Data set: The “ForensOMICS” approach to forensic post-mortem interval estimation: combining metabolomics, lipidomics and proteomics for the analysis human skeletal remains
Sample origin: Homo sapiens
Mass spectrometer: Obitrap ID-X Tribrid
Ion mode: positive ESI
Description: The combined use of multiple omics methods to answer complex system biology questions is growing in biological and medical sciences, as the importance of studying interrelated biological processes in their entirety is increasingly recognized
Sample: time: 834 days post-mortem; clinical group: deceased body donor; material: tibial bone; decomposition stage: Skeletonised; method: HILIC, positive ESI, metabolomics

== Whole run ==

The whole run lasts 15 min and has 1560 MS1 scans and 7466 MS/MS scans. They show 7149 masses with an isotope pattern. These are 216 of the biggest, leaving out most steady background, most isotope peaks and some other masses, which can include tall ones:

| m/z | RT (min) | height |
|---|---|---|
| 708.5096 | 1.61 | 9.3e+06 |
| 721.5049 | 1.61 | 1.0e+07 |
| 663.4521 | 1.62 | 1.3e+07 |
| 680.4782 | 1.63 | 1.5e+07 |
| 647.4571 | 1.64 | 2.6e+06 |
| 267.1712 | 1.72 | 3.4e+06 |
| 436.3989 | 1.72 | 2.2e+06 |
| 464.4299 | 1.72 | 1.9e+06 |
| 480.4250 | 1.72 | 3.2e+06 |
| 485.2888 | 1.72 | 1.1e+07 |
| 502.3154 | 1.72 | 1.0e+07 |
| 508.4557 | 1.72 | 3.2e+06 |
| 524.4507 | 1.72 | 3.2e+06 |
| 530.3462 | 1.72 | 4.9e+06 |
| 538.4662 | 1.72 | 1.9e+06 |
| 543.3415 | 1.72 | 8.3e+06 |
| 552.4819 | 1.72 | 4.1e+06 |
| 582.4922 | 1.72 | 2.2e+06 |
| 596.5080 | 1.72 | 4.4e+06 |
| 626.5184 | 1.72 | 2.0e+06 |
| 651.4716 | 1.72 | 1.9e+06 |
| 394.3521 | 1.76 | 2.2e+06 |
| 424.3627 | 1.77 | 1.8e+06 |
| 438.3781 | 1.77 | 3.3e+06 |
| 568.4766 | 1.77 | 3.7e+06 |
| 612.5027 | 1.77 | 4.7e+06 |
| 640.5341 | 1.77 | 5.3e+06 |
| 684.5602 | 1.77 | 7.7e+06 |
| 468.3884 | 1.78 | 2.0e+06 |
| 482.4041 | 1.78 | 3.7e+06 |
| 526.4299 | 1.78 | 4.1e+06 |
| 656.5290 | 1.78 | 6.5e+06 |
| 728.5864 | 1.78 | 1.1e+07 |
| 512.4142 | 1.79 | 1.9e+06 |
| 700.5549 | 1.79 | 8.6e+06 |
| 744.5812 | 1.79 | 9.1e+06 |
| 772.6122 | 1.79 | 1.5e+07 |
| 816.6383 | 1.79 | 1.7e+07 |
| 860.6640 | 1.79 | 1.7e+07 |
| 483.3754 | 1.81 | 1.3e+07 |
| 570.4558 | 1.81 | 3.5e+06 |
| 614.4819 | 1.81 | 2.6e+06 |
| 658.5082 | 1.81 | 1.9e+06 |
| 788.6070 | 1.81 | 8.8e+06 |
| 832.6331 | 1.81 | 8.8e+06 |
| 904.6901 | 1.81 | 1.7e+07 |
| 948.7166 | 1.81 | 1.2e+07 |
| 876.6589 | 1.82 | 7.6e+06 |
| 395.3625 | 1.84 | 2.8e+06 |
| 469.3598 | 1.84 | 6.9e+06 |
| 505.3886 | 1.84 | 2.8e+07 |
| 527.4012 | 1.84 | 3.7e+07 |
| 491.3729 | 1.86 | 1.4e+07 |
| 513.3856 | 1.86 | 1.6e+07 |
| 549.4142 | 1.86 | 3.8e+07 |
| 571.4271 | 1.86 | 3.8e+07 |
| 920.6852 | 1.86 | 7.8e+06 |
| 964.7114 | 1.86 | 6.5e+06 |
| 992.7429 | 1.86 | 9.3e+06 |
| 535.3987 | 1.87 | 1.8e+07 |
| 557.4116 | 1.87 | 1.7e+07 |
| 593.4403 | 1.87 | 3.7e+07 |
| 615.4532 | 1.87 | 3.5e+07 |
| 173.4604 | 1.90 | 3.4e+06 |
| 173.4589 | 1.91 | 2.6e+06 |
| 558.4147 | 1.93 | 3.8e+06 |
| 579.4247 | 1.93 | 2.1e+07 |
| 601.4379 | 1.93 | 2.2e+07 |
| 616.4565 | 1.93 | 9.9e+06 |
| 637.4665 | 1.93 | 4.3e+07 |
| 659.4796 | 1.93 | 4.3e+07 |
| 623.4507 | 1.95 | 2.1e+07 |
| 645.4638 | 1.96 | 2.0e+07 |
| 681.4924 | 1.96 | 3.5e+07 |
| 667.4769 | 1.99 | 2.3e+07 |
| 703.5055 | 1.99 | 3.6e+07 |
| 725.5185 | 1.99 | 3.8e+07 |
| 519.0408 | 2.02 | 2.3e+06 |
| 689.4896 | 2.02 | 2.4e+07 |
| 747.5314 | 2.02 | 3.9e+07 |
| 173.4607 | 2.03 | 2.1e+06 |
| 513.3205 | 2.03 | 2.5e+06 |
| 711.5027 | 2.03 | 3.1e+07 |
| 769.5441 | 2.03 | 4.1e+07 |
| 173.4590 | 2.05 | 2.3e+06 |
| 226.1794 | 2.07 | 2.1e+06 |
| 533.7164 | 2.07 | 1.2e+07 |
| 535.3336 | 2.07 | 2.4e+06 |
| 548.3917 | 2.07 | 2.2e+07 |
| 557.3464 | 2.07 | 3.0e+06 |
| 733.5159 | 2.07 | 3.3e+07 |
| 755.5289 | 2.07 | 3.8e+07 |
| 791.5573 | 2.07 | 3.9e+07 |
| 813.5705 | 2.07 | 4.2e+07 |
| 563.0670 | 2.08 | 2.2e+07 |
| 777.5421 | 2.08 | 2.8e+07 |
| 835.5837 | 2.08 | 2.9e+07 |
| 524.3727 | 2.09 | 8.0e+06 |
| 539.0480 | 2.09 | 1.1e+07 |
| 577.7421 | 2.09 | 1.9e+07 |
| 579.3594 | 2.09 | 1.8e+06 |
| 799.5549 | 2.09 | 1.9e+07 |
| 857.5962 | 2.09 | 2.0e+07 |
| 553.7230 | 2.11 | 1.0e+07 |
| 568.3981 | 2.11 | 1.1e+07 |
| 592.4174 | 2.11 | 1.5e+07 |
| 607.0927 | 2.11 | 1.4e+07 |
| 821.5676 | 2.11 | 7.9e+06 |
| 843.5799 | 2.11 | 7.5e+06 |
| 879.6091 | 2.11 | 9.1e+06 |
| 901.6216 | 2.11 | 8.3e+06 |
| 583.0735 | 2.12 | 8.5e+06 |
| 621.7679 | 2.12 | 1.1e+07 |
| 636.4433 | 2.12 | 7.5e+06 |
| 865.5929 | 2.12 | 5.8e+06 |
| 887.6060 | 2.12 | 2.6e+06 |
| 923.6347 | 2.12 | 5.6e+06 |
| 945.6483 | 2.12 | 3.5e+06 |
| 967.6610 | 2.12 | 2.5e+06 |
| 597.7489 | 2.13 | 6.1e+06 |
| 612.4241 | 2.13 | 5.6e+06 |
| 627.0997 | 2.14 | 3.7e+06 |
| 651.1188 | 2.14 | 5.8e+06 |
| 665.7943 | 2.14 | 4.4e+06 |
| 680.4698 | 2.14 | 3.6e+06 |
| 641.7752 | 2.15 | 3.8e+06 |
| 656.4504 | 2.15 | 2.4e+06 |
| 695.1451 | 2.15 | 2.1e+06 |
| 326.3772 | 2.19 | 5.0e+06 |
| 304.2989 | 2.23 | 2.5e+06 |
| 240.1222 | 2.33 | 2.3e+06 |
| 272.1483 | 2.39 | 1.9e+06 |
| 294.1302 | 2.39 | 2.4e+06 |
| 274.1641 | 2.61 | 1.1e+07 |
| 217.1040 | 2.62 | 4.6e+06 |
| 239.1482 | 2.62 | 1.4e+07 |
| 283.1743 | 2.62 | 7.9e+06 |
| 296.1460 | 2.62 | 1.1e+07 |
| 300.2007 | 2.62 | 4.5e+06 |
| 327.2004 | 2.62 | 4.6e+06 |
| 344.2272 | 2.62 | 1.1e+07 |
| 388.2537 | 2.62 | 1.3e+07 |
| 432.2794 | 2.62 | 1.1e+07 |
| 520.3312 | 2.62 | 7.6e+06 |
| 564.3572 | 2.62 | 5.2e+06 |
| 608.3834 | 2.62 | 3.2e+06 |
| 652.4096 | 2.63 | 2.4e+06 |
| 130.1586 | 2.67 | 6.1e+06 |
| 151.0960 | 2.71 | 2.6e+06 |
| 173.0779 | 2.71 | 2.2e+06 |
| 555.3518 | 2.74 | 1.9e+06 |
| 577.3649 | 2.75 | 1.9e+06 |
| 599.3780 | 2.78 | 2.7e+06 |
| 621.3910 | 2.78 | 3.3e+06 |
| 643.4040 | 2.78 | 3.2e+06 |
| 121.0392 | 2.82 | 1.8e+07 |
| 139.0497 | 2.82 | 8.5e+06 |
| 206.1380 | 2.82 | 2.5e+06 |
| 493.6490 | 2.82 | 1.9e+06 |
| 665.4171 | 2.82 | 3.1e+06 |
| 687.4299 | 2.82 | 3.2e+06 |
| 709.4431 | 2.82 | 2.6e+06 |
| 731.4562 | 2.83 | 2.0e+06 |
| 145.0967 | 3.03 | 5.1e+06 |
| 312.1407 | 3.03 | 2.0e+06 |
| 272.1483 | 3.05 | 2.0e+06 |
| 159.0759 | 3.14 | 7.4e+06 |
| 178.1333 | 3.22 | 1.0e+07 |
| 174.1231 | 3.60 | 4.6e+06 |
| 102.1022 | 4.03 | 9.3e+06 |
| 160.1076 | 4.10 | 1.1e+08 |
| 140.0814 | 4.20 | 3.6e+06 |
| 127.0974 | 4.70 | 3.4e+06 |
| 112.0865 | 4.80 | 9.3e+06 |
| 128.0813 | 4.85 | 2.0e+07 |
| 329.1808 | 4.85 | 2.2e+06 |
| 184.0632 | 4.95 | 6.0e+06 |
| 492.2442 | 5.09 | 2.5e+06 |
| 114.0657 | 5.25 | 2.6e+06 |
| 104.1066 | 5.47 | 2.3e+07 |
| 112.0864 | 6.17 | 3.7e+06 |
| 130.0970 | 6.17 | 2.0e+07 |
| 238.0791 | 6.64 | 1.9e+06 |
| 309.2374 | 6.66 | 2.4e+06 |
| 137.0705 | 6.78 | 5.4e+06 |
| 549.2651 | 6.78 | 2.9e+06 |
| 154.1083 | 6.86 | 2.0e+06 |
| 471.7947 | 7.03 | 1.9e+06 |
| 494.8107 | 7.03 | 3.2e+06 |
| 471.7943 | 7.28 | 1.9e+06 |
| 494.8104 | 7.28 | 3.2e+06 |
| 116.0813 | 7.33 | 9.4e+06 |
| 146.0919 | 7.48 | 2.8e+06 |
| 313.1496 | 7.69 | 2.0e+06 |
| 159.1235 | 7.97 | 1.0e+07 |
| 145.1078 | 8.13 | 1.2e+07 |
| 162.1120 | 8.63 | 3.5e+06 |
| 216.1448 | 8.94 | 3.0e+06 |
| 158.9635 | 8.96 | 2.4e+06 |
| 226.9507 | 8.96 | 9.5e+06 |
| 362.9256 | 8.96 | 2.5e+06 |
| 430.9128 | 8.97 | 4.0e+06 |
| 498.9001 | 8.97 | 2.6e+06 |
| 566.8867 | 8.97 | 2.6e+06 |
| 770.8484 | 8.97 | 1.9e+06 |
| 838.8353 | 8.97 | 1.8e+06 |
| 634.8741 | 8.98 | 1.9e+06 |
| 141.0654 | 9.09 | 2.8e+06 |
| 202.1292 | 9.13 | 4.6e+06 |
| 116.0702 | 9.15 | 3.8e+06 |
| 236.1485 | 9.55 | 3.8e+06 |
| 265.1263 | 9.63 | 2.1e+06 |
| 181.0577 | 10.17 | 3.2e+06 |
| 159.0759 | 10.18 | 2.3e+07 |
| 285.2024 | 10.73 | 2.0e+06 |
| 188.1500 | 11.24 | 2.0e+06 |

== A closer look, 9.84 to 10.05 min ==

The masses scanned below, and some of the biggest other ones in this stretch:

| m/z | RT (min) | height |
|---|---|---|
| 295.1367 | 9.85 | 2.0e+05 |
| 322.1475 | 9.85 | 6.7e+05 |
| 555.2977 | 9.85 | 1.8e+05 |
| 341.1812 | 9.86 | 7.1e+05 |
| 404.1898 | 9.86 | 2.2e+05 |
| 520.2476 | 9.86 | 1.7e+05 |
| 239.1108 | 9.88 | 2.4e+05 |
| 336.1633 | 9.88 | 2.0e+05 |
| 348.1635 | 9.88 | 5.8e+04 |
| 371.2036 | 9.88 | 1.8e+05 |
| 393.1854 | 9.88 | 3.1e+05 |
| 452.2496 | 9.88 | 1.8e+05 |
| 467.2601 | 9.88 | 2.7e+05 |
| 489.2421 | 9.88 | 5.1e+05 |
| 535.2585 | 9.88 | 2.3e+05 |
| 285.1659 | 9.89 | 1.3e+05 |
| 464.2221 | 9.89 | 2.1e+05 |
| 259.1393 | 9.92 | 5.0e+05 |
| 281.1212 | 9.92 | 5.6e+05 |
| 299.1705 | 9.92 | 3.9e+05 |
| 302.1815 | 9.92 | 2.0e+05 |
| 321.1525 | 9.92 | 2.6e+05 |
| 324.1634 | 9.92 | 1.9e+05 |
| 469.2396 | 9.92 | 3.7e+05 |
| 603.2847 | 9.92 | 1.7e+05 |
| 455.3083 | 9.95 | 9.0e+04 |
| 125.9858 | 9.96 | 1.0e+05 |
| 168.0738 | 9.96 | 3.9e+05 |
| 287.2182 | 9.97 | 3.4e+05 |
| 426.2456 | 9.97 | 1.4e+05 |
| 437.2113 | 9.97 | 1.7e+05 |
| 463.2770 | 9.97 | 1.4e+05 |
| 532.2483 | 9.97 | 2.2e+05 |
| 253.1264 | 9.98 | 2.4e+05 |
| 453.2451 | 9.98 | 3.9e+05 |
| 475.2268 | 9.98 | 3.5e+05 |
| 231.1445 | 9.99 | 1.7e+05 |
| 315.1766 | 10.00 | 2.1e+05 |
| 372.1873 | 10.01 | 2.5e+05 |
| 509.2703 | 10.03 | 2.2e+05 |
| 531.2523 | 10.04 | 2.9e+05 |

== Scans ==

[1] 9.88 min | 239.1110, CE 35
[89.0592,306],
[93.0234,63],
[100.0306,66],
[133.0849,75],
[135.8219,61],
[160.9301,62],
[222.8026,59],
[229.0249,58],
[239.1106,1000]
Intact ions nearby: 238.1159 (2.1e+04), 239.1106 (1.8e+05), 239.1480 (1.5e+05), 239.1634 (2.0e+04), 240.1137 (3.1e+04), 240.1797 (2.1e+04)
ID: Candidate ion formulas, none certain: C9H19O7+ 0.37.

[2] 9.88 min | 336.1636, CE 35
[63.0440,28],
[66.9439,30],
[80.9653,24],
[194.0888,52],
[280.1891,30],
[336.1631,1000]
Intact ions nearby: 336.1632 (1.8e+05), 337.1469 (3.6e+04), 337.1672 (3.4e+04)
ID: Ion formula C13H23N5NaO4+; adduct and structure open. This ion alone may not settle the call.

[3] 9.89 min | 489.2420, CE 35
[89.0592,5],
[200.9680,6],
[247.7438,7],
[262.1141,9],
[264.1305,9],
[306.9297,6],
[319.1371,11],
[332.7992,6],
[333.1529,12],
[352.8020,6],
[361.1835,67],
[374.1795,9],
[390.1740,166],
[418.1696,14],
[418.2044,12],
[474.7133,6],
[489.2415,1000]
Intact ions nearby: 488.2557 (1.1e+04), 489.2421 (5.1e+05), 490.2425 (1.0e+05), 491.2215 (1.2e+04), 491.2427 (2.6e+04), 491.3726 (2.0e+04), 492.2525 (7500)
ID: No annotation.

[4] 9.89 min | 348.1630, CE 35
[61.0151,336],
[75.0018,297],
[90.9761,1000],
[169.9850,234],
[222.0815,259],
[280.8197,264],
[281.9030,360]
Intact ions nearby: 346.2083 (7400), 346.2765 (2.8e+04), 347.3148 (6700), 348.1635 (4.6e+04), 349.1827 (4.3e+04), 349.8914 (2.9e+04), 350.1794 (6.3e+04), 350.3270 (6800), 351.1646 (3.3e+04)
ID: Ion formula probably C14H23N5NaO4+. This ion alone may not settle the call. Much of the strong signal is not assigned to this ion.

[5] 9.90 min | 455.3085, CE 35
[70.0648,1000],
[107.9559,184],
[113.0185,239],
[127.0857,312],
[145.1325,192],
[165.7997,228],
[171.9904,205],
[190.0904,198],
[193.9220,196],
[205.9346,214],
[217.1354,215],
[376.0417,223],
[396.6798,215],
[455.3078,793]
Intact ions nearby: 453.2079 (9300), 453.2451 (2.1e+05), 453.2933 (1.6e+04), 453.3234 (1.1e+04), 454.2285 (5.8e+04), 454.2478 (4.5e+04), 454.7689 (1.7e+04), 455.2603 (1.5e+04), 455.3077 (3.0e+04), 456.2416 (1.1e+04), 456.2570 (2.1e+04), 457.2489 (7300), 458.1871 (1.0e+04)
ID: No annotation. The spectrum may be mixed.

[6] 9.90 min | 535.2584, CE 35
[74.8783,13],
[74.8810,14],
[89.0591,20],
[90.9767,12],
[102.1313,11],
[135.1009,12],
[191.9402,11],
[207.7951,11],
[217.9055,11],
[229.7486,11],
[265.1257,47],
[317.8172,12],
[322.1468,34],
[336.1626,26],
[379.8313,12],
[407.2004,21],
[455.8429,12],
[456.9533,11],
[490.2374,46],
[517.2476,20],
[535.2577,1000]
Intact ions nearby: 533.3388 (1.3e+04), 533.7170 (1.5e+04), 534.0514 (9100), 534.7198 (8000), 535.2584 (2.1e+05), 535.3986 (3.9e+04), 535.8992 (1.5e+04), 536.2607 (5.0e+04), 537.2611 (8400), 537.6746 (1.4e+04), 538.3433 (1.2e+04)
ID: Candidate ion formulas, none certain: C22H39N4O11+ 0.21. Losses from the precursor: H2O to 517.2476, CH3NO to 490.2374.

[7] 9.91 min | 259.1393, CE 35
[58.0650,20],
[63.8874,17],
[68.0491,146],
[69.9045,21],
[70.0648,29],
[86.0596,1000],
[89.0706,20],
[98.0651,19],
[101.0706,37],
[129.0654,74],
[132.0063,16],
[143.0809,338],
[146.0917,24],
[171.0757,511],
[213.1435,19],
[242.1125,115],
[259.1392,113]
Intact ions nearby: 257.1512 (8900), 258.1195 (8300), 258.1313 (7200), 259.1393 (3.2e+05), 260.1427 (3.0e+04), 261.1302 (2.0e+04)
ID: Ion formula C10H19N4O4+; adduct and structure open. Likely class: Carboxylic acids and derivatives.
Annotated peaks:
- 68.0491 C4H6N+
- 86.0596 C4H8NO+
- 129.0654 C5H9N2O2+
- 143.0809 C6H11N2O2+
- 171.0757 C7H11N2O3+ loss of C3H8N2O
- 242.1125 C10H16N3O4+ loss of NH3
- 259.1392 C10H19N4O4+ precursor

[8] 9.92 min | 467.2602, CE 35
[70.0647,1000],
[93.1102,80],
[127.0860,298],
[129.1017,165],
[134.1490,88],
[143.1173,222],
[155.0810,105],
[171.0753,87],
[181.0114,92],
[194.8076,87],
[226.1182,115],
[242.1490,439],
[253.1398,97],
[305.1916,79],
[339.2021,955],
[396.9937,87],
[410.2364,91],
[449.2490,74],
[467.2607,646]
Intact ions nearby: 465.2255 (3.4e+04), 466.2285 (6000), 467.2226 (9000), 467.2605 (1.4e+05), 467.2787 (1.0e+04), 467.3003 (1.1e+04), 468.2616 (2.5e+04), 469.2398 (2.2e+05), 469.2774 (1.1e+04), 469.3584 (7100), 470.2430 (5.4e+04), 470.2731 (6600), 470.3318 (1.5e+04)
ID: Unknown.

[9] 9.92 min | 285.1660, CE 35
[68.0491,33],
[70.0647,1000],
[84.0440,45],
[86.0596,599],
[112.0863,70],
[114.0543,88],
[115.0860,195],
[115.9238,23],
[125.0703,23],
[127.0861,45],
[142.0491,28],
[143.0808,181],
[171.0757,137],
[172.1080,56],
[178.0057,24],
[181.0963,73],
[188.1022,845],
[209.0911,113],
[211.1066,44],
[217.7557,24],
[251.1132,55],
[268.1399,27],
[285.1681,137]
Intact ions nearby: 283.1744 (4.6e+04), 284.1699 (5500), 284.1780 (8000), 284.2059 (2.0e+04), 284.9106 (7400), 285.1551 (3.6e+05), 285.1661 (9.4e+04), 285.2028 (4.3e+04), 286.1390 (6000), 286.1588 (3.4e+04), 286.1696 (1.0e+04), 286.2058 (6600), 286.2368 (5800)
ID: No annotation. The spectrum may be mixed.

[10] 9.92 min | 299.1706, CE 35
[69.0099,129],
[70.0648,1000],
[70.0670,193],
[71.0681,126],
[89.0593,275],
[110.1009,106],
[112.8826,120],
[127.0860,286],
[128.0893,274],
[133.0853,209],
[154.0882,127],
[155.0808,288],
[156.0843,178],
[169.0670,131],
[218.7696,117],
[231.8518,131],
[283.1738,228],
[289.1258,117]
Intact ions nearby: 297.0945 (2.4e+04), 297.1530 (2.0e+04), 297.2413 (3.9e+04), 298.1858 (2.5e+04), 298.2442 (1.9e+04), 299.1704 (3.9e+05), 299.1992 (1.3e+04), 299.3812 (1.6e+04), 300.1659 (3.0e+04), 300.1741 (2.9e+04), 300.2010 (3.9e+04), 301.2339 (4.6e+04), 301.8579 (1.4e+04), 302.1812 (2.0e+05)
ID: Ion formula probably C13H23N4O4+. A better scan would help confirm this.
Annotated peaks:
- 70.0648 C4H8N+
- 89.0593 C4H9O2+
- 127.0860 C6H11N2O+
- 133.0853 C6H13O3+
- 155.0808 C7H11N2O2+

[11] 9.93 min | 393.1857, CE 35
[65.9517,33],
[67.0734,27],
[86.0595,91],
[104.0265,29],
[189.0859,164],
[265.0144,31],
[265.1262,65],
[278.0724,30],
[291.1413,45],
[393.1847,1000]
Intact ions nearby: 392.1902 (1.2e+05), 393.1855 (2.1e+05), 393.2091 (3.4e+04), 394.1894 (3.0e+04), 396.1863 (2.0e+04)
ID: Not annotated.

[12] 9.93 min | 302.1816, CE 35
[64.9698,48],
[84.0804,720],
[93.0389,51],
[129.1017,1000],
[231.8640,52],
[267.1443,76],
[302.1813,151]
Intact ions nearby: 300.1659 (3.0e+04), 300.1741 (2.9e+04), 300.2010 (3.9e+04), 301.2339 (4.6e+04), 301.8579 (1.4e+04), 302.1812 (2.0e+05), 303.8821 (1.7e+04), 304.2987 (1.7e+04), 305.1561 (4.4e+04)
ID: Ion formula C12H24N5O4+; adduct and structure open. This ion alone may not settle the call.
Annotated peaks:
- 84.0804 C5H10N+
- 129.1017 C6H13N2O+
- 267.1443 C12H19N4O3+ loss of H2O + NH3
- 302.1813 C12H24N5O4+ precursor

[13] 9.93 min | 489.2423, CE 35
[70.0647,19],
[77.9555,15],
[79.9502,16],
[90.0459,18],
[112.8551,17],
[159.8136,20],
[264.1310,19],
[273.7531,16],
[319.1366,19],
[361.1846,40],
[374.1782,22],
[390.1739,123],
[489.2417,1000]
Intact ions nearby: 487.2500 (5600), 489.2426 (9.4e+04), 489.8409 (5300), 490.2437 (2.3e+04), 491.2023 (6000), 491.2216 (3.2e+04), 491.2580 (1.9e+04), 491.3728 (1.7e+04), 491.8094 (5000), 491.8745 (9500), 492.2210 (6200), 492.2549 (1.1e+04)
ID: No annotation.

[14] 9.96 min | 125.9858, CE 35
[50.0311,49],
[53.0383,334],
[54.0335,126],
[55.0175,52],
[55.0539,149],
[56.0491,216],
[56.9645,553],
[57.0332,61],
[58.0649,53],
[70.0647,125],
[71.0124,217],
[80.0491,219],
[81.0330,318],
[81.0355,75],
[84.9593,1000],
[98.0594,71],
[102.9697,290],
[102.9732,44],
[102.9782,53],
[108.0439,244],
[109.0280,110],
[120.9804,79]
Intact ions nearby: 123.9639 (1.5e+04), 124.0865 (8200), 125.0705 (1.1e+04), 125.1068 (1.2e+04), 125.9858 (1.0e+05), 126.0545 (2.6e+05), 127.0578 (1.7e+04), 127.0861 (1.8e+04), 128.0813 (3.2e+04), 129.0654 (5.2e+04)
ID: Unassigned. The spectrum may be mixed.

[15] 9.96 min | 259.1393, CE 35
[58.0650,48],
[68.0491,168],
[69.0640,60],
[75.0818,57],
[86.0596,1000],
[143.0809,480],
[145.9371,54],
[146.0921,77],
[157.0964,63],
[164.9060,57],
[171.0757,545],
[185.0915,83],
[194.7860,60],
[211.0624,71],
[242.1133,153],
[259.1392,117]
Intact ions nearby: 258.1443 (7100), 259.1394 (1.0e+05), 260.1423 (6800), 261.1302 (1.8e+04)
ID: Ion formula C10H19N4O4+; adduct and structure open. Likely class: Carboxylic acids and derivatives.
Annotated peaks:
- 58.0650 C3H8N+
- 68.0491 C4H6N+
- 86.0596 C4H8NO+
- 143.0809 C6H11N2O2+
- 146.0921 C5H12N3O2+
- 157.0964 C7H13N2O2+
- 171.0757 C7H11N2O3+ loss of C3H8N2O
- 185.0915 C8H13N2O3+ loss of C2H6N2O
- 242.1133 C10H16N3O4+ loss of NH3
- 259.1392 C10H19N4O4+ precursor

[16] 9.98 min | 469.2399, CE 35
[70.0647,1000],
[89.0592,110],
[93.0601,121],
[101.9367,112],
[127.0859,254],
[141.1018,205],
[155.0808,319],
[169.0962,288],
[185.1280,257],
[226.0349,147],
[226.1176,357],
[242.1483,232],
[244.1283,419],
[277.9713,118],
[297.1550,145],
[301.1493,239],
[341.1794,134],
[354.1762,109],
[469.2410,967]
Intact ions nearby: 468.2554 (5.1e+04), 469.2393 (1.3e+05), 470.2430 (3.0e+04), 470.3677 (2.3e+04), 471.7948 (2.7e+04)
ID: Unknown.

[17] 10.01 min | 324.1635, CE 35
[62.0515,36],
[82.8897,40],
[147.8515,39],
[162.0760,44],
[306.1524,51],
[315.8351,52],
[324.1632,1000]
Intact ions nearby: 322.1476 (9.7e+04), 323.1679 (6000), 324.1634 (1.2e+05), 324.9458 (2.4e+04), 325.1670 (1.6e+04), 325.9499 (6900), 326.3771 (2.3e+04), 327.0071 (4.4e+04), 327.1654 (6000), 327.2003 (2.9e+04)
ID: Ion formula probably C12H23N5NaO4+. This ion alone may not settle the call.

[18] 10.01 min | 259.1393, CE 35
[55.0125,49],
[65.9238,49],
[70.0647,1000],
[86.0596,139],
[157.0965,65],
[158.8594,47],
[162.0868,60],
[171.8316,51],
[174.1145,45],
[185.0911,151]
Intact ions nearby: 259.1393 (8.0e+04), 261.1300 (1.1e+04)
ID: Likely formula C10H18N4O4 ([M+H]+, ion C10H19N4O4+).
Annotated peaks:
- 70.0647 C4H8N+
- 86.0596 C4H8NO+
- 157.0965 C7H13N2O2+
- 162.0868 C5H12N3O3+ loss of C5H7NO
- 185.0911 C8H13N2O3+ loss of C2H6N2O
Structure candidates for C10H18N4O4 [M+H]+, most likely first:
- NC(=O)CNC(=O)C(CO)NC(=O)C1CCCN1 (in silico): 0.15
- NC(=O)CNC(=O)C1CCCN1C(=O)C(N)CO (in silico): 0.04
- something else: 0.81

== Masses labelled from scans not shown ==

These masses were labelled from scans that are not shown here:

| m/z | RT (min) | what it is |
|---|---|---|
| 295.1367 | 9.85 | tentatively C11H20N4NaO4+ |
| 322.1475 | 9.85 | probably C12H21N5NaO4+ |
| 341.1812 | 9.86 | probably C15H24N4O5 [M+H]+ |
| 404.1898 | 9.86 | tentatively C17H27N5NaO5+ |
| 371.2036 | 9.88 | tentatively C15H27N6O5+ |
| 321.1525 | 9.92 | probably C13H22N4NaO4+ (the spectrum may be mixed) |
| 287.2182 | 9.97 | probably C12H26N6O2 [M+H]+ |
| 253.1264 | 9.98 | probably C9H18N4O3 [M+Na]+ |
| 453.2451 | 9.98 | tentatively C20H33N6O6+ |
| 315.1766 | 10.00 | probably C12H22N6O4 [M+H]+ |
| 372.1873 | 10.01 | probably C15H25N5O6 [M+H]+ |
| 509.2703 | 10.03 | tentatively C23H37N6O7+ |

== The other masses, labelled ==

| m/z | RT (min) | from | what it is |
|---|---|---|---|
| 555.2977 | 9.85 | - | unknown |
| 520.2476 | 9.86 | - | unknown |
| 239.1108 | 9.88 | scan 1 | unknown |
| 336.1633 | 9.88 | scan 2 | probably C13H23N5NaO4+ |
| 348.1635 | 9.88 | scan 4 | tentatively C14H23N5NaO4+ (the spectrum may be mixed) |
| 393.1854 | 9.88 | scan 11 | unknown |
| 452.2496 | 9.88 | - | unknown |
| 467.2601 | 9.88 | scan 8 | unknown |
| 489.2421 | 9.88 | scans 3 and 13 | unknown |
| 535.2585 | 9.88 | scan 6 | unknown |
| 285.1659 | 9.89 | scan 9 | unknown |
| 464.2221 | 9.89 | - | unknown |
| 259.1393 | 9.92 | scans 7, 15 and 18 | probably C10H18N4O4 [M+H]+ |
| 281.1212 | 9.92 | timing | probably [M+Na]+ of the molecule that gives 259.1393 (C10H18N4O4) |
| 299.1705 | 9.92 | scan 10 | tentatively C13H23N4O4+ |
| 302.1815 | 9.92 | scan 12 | probably C12H24N5O4+ |
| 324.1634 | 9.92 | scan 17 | tentatively C12H23N5NaO4+ |
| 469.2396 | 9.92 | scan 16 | unknown |
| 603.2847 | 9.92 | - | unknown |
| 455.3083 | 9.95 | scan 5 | unknown |
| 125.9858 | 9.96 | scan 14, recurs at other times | unknown (perhaps background, or a peak's tail) |
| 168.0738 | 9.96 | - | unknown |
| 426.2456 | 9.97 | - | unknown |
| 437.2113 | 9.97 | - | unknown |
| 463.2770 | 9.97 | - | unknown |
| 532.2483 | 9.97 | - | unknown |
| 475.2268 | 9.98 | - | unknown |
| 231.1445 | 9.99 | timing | probably [M+H]+ of the molecule that gives 253.1264 (C9H18N4O3) |
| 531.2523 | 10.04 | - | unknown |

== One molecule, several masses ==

- At 9.92 min, 2 masses probably come from one molecule, C10H18N4O4: 259.1393 [M+H]+ and 281.1212 [M+Na]+.
- At 9.98 min, 2 masses probably come from one molecule, C9H18N4O3: 253.1264 [M+Na]+ and 231.1445 [M+H]+.